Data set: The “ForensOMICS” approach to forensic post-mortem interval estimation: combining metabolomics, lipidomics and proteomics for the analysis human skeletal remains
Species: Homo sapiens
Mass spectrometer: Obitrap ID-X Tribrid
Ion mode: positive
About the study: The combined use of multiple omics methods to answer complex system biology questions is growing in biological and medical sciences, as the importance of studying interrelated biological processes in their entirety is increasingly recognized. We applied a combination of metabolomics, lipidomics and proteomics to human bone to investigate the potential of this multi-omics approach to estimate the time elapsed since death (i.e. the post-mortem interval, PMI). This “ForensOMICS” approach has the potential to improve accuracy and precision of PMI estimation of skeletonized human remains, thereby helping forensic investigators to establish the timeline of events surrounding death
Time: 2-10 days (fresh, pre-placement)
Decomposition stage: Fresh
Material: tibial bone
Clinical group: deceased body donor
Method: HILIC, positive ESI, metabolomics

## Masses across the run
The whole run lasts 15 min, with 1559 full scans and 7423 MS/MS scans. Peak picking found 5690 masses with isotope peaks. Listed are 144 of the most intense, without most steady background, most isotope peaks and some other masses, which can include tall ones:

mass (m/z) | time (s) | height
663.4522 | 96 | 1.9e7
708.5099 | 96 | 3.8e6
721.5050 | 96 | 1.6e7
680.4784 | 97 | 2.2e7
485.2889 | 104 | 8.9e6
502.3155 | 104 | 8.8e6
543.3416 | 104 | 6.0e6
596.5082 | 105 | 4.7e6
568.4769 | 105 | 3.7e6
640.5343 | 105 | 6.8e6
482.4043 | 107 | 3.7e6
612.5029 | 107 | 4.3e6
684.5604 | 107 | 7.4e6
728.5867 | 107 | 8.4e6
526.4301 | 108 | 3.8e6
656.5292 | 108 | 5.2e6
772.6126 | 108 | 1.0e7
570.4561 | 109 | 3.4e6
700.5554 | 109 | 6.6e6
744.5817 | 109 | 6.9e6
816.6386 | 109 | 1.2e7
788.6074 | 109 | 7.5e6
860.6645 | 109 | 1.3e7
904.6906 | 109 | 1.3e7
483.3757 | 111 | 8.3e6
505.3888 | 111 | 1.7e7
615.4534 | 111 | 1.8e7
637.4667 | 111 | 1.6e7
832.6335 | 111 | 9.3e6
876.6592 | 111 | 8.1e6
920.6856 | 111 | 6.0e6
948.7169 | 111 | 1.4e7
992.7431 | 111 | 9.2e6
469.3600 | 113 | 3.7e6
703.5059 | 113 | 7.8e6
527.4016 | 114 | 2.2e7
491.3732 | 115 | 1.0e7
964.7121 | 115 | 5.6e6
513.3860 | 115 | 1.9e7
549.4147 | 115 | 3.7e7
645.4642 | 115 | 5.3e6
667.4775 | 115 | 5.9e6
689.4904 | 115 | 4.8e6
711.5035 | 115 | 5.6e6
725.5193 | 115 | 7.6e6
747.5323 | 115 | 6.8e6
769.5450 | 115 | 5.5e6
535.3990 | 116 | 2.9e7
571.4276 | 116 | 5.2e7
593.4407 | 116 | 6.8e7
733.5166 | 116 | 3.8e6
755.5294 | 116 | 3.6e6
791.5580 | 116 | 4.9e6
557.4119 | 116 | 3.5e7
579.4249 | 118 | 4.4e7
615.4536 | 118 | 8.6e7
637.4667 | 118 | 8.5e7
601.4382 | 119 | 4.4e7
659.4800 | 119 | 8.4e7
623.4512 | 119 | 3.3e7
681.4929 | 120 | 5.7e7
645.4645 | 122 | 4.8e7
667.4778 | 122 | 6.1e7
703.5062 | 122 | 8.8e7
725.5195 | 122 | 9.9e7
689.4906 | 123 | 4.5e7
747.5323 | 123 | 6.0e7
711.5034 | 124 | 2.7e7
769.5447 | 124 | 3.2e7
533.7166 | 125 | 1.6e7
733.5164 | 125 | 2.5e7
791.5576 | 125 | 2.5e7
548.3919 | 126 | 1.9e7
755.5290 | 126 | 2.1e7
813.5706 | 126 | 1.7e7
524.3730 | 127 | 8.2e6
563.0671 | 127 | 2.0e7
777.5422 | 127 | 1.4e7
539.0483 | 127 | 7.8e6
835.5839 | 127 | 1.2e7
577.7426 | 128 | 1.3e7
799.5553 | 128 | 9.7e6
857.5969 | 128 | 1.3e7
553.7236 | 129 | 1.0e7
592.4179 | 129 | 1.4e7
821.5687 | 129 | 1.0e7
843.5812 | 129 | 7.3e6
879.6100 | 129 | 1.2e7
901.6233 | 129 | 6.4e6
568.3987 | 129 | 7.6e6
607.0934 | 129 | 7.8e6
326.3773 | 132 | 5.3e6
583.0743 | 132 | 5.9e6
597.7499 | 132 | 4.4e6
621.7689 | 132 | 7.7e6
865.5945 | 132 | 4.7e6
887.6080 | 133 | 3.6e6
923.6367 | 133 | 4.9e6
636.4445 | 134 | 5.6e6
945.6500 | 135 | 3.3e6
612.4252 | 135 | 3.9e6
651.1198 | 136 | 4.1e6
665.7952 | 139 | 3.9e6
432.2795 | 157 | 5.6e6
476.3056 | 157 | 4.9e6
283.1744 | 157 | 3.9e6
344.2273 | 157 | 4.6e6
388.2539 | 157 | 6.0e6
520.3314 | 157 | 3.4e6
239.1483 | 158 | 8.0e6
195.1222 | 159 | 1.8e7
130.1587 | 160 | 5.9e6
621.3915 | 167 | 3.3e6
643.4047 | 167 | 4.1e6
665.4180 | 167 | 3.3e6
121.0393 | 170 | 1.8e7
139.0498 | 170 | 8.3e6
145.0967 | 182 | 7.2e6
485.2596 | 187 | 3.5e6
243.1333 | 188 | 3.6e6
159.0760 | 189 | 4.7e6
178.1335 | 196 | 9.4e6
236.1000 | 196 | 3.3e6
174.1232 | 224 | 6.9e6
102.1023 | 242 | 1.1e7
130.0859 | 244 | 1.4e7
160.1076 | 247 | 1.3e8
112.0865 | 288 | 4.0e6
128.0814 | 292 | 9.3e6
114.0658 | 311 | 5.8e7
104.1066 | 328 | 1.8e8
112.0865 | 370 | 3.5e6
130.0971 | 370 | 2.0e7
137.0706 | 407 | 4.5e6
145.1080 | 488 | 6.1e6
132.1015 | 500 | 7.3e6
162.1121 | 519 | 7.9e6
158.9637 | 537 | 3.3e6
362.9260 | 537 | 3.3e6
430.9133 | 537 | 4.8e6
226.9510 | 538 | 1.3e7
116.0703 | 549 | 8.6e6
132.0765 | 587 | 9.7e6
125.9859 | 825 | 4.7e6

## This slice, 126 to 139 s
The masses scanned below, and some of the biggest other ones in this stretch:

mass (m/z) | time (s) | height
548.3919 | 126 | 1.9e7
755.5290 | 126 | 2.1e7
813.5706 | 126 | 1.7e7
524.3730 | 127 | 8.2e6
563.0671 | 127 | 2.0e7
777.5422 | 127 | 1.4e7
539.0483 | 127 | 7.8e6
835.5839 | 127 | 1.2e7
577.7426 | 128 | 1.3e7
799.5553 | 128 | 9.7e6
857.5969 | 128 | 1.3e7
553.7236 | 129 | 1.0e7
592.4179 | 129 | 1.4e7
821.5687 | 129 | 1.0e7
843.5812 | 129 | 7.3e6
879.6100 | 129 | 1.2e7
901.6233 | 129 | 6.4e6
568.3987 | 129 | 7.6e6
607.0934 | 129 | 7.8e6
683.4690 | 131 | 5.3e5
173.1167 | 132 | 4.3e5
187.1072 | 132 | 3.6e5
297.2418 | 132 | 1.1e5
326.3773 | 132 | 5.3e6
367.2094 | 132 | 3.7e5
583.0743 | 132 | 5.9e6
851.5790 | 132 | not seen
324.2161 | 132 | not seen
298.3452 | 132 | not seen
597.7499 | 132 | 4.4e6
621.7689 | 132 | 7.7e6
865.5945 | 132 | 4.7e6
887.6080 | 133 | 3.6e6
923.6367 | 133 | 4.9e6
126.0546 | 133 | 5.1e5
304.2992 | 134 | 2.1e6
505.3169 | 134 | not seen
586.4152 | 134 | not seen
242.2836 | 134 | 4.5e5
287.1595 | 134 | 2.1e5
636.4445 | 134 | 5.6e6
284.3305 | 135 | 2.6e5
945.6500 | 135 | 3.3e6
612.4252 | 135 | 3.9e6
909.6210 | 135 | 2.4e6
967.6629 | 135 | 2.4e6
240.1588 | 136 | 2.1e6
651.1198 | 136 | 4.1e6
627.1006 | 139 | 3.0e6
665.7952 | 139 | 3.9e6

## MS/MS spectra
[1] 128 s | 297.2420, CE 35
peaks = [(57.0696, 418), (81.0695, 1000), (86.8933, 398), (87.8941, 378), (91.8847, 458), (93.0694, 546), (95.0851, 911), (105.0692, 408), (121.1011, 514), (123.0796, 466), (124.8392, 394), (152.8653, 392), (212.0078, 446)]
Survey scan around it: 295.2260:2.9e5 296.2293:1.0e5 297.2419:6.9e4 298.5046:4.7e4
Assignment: The ion is C18H33O3+. (p = 0.98).
Peak assignments: 57.0696 = C4H9+ | 81.0695 = C6H9+ | 93.0694 = C7H9+ | 95.0851 = C7H11+ | 105.0692 = C8H9+ | 121.1011 = C9H13+ | 123.0796 = C8H11O+

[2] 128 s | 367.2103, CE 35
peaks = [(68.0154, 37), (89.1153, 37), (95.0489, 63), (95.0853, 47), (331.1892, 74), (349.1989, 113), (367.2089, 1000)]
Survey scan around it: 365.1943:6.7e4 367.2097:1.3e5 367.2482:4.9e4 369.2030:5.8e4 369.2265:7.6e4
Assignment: Ion formula probably C20H31O6+. (p = 0.77).
Peak assignments: 95.0489 = C6H7O+ | 95.0853 = C7H11+ | 331.1892 = C20H27O4+ | 349.1989 = C20H29O5+ | 367.2089 = C20H31O6+ precursor

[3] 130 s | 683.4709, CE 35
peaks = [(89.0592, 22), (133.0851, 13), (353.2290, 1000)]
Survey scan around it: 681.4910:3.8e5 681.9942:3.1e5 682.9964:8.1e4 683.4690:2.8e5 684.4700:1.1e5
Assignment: Ion formula probably C36H68NaO10+. (p = 0.54).
Peak assignments: 353.2290 = C18H34NaO5+

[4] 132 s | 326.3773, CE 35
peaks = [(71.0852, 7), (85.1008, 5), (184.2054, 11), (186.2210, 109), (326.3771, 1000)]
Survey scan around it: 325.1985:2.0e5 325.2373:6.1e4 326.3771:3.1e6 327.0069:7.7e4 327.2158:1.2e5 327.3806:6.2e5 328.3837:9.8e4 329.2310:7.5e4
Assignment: Tentatively Didecyl-dimethylammonium, CCCCCCCCCC[N+](C)(C)CCCCCCCCCC or a related isomer (C22H48N, [M]+). (p = 0.60). Likely class: Organonitrogen compounds.
Peak assignments: 71.0852 = C5H11+ | 85.1008 = C6H13+ | 184.2054 = C12H26N+ | 186.2210 = C12H28N+ | 326.3771 = C22H48N+ precursor

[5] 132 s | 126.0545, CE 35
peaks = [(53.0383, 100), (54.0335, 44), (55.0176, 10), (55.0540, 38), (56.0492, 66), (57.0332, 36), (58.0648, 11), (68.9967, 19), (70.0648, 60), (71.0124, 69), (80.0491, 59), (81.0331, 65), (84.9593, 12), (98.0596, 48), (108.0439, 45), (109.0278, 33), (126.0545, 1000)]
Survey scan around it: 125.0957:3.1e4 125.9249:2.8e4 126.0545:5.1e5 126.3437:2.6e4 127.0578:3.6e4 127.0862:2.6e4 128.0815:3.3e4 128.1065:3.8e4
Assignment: Ion C6H8NO2+, likely [M+H]+ of C6H7NO2; structure open. (p = 0.99).
Peak assignments: 53.0383 = C4H5+ | 54.0335 = C3H4N+ | 55.0176 = C3H3O+ | 55.0540 = C4H7+ | 56.0492 = C3H6N+ | 57.0332 = C3H5O+ | 68.9967 = C3HO2+ | 70.0648 = C4H8N+ | 71.0124 = C3H3O2+ | 80.0491 = C5H6N+ | 81.0331 = C5H5O+ | 98.0596 = C5H8NO+ | 108.0439 = C6H6NO+ | 109.0278 = C6H5O2+ | 126.0545 = C6H8NO2+ precursor
Structure candidates for C6H7NO2 [M+H]+, most likely first: 2-methyl-4H-1,4-oxazepin-5-one, CC1=CNC(=O)C=CO1 (6%) | Cc1occc(=O)c1N (in silico) (4%) | Cc1c(N)occc1=O (in silico) (3%) | none of these (87%)

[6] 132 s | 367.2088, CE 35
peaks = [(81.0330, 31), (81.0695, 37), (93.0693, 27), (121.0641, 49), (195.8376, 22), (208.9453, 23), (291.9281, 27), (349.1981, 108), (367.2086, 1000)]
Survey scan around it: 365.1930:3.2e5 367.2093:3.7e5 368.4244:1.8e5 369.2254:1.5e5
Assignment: Ion formula probably C18H32NaO6+. A better scan would help confirm this. (p = 0.75).
Peak assignments: 81.0330 = C5H5O+ | 81.0695 = C6H9+ | 93.0693 = C7H9+ | 121.0641 = C8H9O+ | 349.1981 = C18H30NaO5+ | 367.2086 = C18H32NaO6+ precursor

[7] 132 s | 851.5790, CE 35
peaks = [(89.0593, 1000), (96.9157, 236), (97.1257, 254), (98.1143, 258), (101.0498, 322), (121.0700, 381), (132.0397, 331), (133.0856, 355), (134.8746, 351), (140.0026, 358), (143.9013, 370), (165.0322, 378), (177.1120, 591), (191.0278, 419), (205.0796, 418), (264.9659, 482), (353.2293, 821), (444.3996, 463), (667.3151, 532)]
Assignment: No confident match or formula.

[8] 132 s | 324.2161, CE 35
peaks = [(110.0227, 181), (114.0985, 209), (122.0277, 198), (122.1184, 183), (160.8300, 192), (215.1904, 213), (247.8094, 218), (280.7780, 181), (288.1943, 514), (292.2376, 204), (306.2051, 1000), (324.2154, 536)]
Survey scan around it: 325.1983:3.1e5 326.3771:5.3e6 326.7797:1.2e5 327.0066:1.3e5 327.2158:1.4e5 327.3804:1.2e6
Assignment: The ion is C18H30NO4+. (p = 0.98).
Peak assignments: 110.0227 = C5H4NO2+ | 288.1943 = C18H26NO2+ | 306.2051 = C18H28NO3+ | 324.2154 = C18H30NO4+ precursor
Structure candidates for C18H29NO4 [M+H]+, most likely first: CC1(CCC(=O)O)C(=NO)CCC2C1CCC1(C)C(O)CCC21 (12%) | none of these (88%)

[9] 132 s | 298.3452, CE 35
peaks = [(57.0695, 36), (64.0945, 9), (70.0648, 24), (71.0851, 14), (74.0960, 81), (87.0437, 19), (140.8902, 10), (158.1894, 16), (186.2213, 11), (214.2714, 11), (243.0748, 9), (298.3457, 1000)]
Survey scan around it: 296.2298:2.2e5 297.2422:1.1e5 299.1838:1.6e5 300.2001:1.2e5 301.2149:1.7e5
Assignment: The ion is C20H44N+. (p = 0.99). Likely class: Organonitrogen compounds.
Peak assignments: 57.0695 = C4H9+ | 71.0851 = C5H11+ | 74.0960 = C4H12N+ | 158.1894 = C10H24N+ | 186.2213 = C12H28N+ | 298.3457 = C20H44N+ precursor

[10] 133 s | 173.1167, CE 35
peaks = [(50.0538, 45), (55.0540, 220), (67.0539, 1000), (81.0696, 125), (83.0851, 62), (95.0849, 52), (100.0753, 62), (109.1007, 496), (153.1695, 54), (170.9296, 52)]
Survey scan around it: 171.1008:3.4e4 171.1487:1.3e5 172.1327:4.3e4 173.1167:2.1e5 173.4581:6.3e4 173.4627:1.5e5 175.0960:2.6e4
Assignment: Ion C9H17O3+, likely [M+H]+ of C9H16O3; structure open. (p = 0.94).
Peak assignments: 55.0540 = C4H7+ | 67.0539 = C5H7+ | 81.0696 = C6H9+ | 83.0851 = C6H11+ | 95.0849 = C7H11+ | 109.1007 = C8H13+
Structure candidates for C9H16O3 [M+H]+, most likely first: FA 9:1+1O, O=CCCCCCCCC(=O)O (14%) | none of these (86%)

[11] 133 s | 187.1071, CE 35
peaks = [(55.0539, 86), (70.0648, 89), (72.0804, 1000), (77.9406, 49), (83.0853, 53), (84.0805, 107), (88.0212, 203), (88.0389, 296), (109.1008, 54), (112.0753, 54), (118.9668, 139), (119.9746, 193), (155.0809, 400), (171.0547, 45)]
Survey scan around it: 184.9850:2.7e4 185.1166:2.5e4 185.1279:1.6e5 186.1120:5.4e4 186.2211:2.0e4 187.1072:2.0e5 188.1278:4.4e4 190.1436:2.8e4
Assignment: Ion C8H15N2O3+, likely [M+H]+ of C8H14N2O3; structure open. (p = 0.97). Likely class: Carboxylic acids and derivatives.
Peak assignments: 55.0539 = C4H7+ | 70.0648 = C4H8N+ | 72.0804 = C4H10N+ | 83.0853 = C6H11+ | 84.0805 = C5H10N+ | 88.0389 = C3H6NO2+ | 112.0753 = C6H10NO+ | 155.0809 = C7H11N2O2+
Structure candidates for C8H14N2O3 [M+H]+, most likely first: methyl N-(2-oxo-2-pyrrolidin-1-ylethyl)carbamate, COC(=O)NCC(=O)N1CCCC1 (43%) | none of these (57%)

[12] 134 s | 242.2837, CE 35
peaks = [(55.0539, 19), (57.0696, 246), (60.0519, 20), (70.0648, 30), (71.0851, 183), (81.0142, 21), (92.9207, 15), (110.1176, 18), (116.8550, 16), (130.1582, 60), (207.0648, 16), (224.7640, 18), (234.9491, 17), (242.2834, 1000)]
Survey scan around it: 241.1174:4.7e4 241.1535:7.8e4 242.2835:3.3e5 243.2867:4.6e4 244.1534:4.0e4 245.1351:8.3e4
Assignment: The ion is C16H36N+. (p = 1.00). Likely class: Organonitrogen compounds.
Peak assignments: 55.0539 = C4H7+ | 57.0696 = C4H9+ | 71.0851 = C5H11+ | 130.1582 = C8H20N+ | 242.2834 = C16H36N+ precursor

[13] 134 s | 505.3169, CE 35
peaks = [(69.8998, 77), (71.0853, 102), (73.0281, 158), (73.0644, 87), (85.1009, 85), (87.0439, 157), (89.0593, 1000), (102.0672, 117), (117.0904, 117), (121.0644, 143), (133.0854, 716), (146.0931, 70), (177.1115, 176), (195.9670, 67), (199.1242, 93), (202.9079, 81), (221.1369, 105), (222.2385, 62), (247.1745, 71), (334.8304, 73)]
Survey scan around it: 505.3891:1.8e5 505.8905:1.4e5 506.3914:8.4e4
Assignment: Unassigned.

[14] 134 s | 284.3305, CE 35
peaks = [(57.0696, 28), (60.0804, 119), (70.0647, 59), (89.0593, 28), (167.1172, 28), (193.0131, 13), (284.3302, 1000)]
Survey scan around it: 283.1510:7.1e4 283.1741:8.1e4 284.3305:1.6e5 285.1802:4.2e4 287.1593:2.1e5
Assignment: Tentatively cetrimonium, CCCCCCCCCCCCCCCC[N+](C)(C)C or a related isomer (C19H42N, [M]+). (p = 0.56). Likely class: Organonitrogen compounds.
Peak assignments: 57.0696 = C4H9+ | 60.0804 = C3H10N+ | 284.3302 = C19H42N+ precursor

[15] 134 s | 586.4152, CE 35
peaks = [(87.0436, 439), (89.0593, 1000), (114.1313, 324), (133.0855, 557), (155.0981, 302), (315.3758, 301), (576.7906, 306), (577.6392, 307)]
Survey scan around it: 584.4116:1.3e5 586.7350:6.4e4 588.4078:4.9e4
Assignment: Ion formula probably C28H60NO11+. The call may need more than this one scan. (p = 0.64).
Peak assignments: 87.0436 = C4H7O2+ | 89.0593 = C4H9O2+ | 133.0855 = C6H13O3+
Structure candidates for C28H56O11 [M+NH4]+, most likely first: CCCCCCCCCC(=O)OCCOCCOCCOCCOCCOCCOCCOCCOCCO (39%) | none of these (61%)

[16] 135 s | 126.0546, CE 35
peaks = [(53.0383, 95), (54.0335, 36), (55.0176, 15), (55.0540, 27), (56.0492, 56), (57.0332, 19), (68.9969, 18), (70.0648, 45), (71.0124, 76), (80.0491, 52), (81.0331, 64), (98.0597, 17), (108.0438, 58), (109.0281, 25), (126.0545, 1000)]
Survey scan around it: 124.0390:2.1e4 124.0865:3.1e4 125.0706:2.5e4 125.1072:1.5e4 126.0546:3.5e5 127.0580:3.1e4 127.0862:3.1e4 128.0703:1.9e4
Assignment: Ion C6H8NO2+, likely [M+H]+ of C6H7NO2; structure open. (p = 0.99).
Peak assignments: 53.0383 = C4H5+ | 54.0335 = C3H4N+ | 55.0176 = C3H3O+ | 55.0540 = C4H7+ | 56.0492 = C3H6N+ | 57.0332 = C3H5O+ | 68.9969 = C3HO2+ | 70.0648 = C4H8N+ | 71.0124 = C3H3O2+ | 80.0491 = C5H6N+ | 81.0331 = C5H5O+ | 98.0597 = C5H8NO+ | 108.0438 = C6H6NO+ | 109.0281 = C6H5O2+ | 126.0545 = C6H8NO2+ precursor
Structure candidates for C6H7NO2 [M+H]+, most likely first: 2-methyl-4H-1,4-oxazepin-5-one, CC1=CNC(=O)C=CO1 (6%) | Cc1occc(=O)c1N (in silico) (4%) | Cc1c(N)occc1=O (in silico) (3%) | none of these (87%)

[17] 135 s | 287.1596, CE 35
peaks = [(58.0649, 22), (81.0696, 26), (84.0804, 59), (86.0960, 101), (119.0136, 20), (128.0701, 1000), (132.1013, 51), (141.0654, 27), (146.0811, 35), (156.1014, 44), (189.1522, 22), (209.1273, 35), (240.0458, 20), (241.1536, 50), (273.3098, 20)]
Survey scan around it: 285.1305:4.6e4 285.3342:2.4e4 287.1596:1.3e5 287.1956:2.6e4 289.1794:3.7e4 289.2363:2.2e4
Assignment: Ion C13H23N2O5+, likely [M+H]+ of C13H22N2O5; structure open. (p = 0.93). Likely class: Carboxylic acids and derivatives.
Peak assignments: 84.0804 = C5H10N+ | 86.0960 = C5H12N+ | 128.0701 = C6H10NO2+ | 132.1013 = C6H14NO2+ | 156.1014 = C8H14NO2+ | 241.1536 = C12H21N2O3+

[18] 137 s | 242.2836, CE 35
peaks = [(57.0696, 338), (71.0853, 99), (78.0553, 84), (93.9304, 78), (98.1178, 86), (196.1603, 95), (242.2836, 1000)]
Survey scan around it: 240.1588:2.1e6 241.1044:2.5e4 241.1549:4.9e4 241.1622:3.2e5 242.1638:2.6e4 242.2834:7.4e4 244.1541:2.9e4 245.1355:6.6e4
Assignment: The ion is C16H36N+. (p = 1.00). Likely class: Organonitrogen compounds.
Peak assignments: 57.0696 = C4H9+ | 71.0853 = C5H11+ | 242.2836 = C16H36N+ precursor

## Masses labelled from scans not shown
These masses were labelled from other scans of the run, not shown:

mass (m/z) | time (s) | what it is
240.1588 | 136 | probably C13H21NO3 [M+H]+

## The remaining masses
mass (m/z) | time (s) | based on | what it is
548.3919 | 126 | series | likely a PEG-type polymer or detergent, in a series 44.026 Da apart in neutral mass
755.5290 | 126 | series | likely a PEG-type polymer or detergent, in a series 44.026 Da apart in neutral mass
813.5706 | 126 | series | likely a PEG-type polymer or detergent, in a series 44.026 Da apart in neutral mass
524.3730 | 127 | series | likely a PEG-type polymer or detergent, in a series 44.026 Da apart in neutral mass
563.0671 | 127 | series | likely a PEG-type polymer or detergent, in a series 44.026 Da apart in neutral mass
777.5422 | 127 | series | likely a PEG-type polymer or detergent, in a series 44.026 Da apart in neutral mass
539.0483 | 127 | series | likely a PEG-type polymer or detergent, in a series 44.026 Da apart in neutral mass
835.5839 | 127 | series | likely a PEG-type polymer or detergent, in a series 44.026 Da apart in neutral mass
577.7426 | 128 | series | likely a PEG-type polymer or detergent, in a series 44.026 Da apart in neutral mass
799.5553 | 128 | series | likely a PEG-type polymer or detergent, in a series 44.026 Da apart in neutral mass
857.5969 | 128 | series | likely a PEG-type polymer or detergent, in a series 44.026 Da apart in neutral mass
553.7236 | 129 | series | likely a PEG-type polymer or detergent, in a series 44.026 Da apart in neutral mass
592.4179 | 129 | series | likely a PEG-type polymer or detergent, in a series 44.026 Da apart in neutral mass
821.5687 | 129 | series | likely a PEG-type polymer or detergent, in a series 44.026 Da apart in neutral mass
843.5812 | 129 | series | likely a PEG-type polymer or detergent, in a series 44.026 Da apart in neutral mass
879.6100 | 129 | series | likely a PEG-type polymer or detergent, in a series 44.026 Da apart in neutral mass
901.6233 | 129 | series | likely a PEG-type polymer or detergent, in a series 44.026 Da apart in neutral mass
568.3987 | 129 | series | likely a PEG-type polymer or detergent, in a series 44.026 Da apart in neutral mass
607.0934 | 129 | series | likely a PEG-type polymer or detergent, in a series 44.026 Da apart in neutral mass
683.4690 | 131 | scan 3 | tentatively C36H68NaO10+
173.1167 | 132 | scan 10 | probably C9H16O3 [M+H]+
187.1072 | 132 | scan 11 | probably C8H14N2O3 [M+H]+
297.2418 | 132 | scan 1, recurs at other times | C18H33O3+ (perhaps background, or a peak's tail)
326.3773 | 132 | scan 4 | tentatively Didecyl-dimethylammonium or an isomer, C22H48N [M]+, usually a lab contaminant
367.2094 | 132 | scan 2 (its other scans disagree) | tentatively C20H31O6+
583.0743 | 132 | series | likely a PEG-type polymer or detergent, in a series 44.026 Da apart in neutral mass
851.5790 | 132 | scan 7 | unlabelled
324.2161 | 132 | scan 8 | C18H30NO4+ (not in the survey scan, so doubtful)
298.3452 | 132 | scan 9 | C20H44N+ (not in the survey scan, so doubtful)
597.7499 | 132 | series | likely a PEG-type polymer or detergent, in a series 44.026 Da apart in neutral mass
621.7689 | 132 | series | likely a PEG-type polymer or detergent, in a series 44.026 Da apart in neutral mass
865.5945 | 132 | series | likely a PEG-type polymer or detergent, in a series 44.026 Da apart in neutral mass
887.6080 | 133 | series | likely a PEG-type polymer or detergent, in a series 44.026 Da apart in neutral mass
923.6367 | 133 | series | likely a PEG-type polymer or detergent, in a series 44.026 Da apart in neutral mass
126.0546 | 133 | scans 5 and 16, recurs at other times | probably C6H7NO2 [M+H]+ (perhaps background, or a peak's tail)
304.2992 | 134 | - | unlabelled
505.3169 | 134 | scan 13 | unlabelled
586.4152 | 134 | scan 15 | tentatively C28H60NO11+ (not in the survey scan, so doubtful)
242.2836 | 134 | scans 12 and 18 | C16H36N+
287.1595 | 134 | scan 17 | probably C13H22N2O5 [M+H]+
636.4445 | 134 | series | likely a PEG-type polymer or detergent, in a series 44.026 Da apart in neutral mass
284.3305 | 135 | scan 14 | tentatively cetrimonium or an isomer, C19H42N [M]+, usually a lab contaminant
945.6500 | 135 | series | likely a PEG-type polymer or detergent, in a series 44.026 Da apart in neutral mass
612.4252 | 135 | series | likely a PEG-type polymer or detergent, in a series 44.026 Da apart in neutral mass
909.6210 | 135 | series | likely a PEG-type polymer or detergent, in a series 44.026 Da apart in neutral mass
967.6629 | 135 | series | likely a PEG-type polymer or detergent, in a series 44.026 Da apart in neutral mass
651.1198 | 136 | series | likely a PEG-type polymer or detergent, in a series 44.026 Da apart in neutral mass
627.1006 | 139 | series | likely a PEG-type polymer or detergent, in a series 44.026 Da apart in neutral mass
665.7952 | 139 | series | likely a PEG-type polymer or detergent, in a series 44.026 Da apart in neutral mass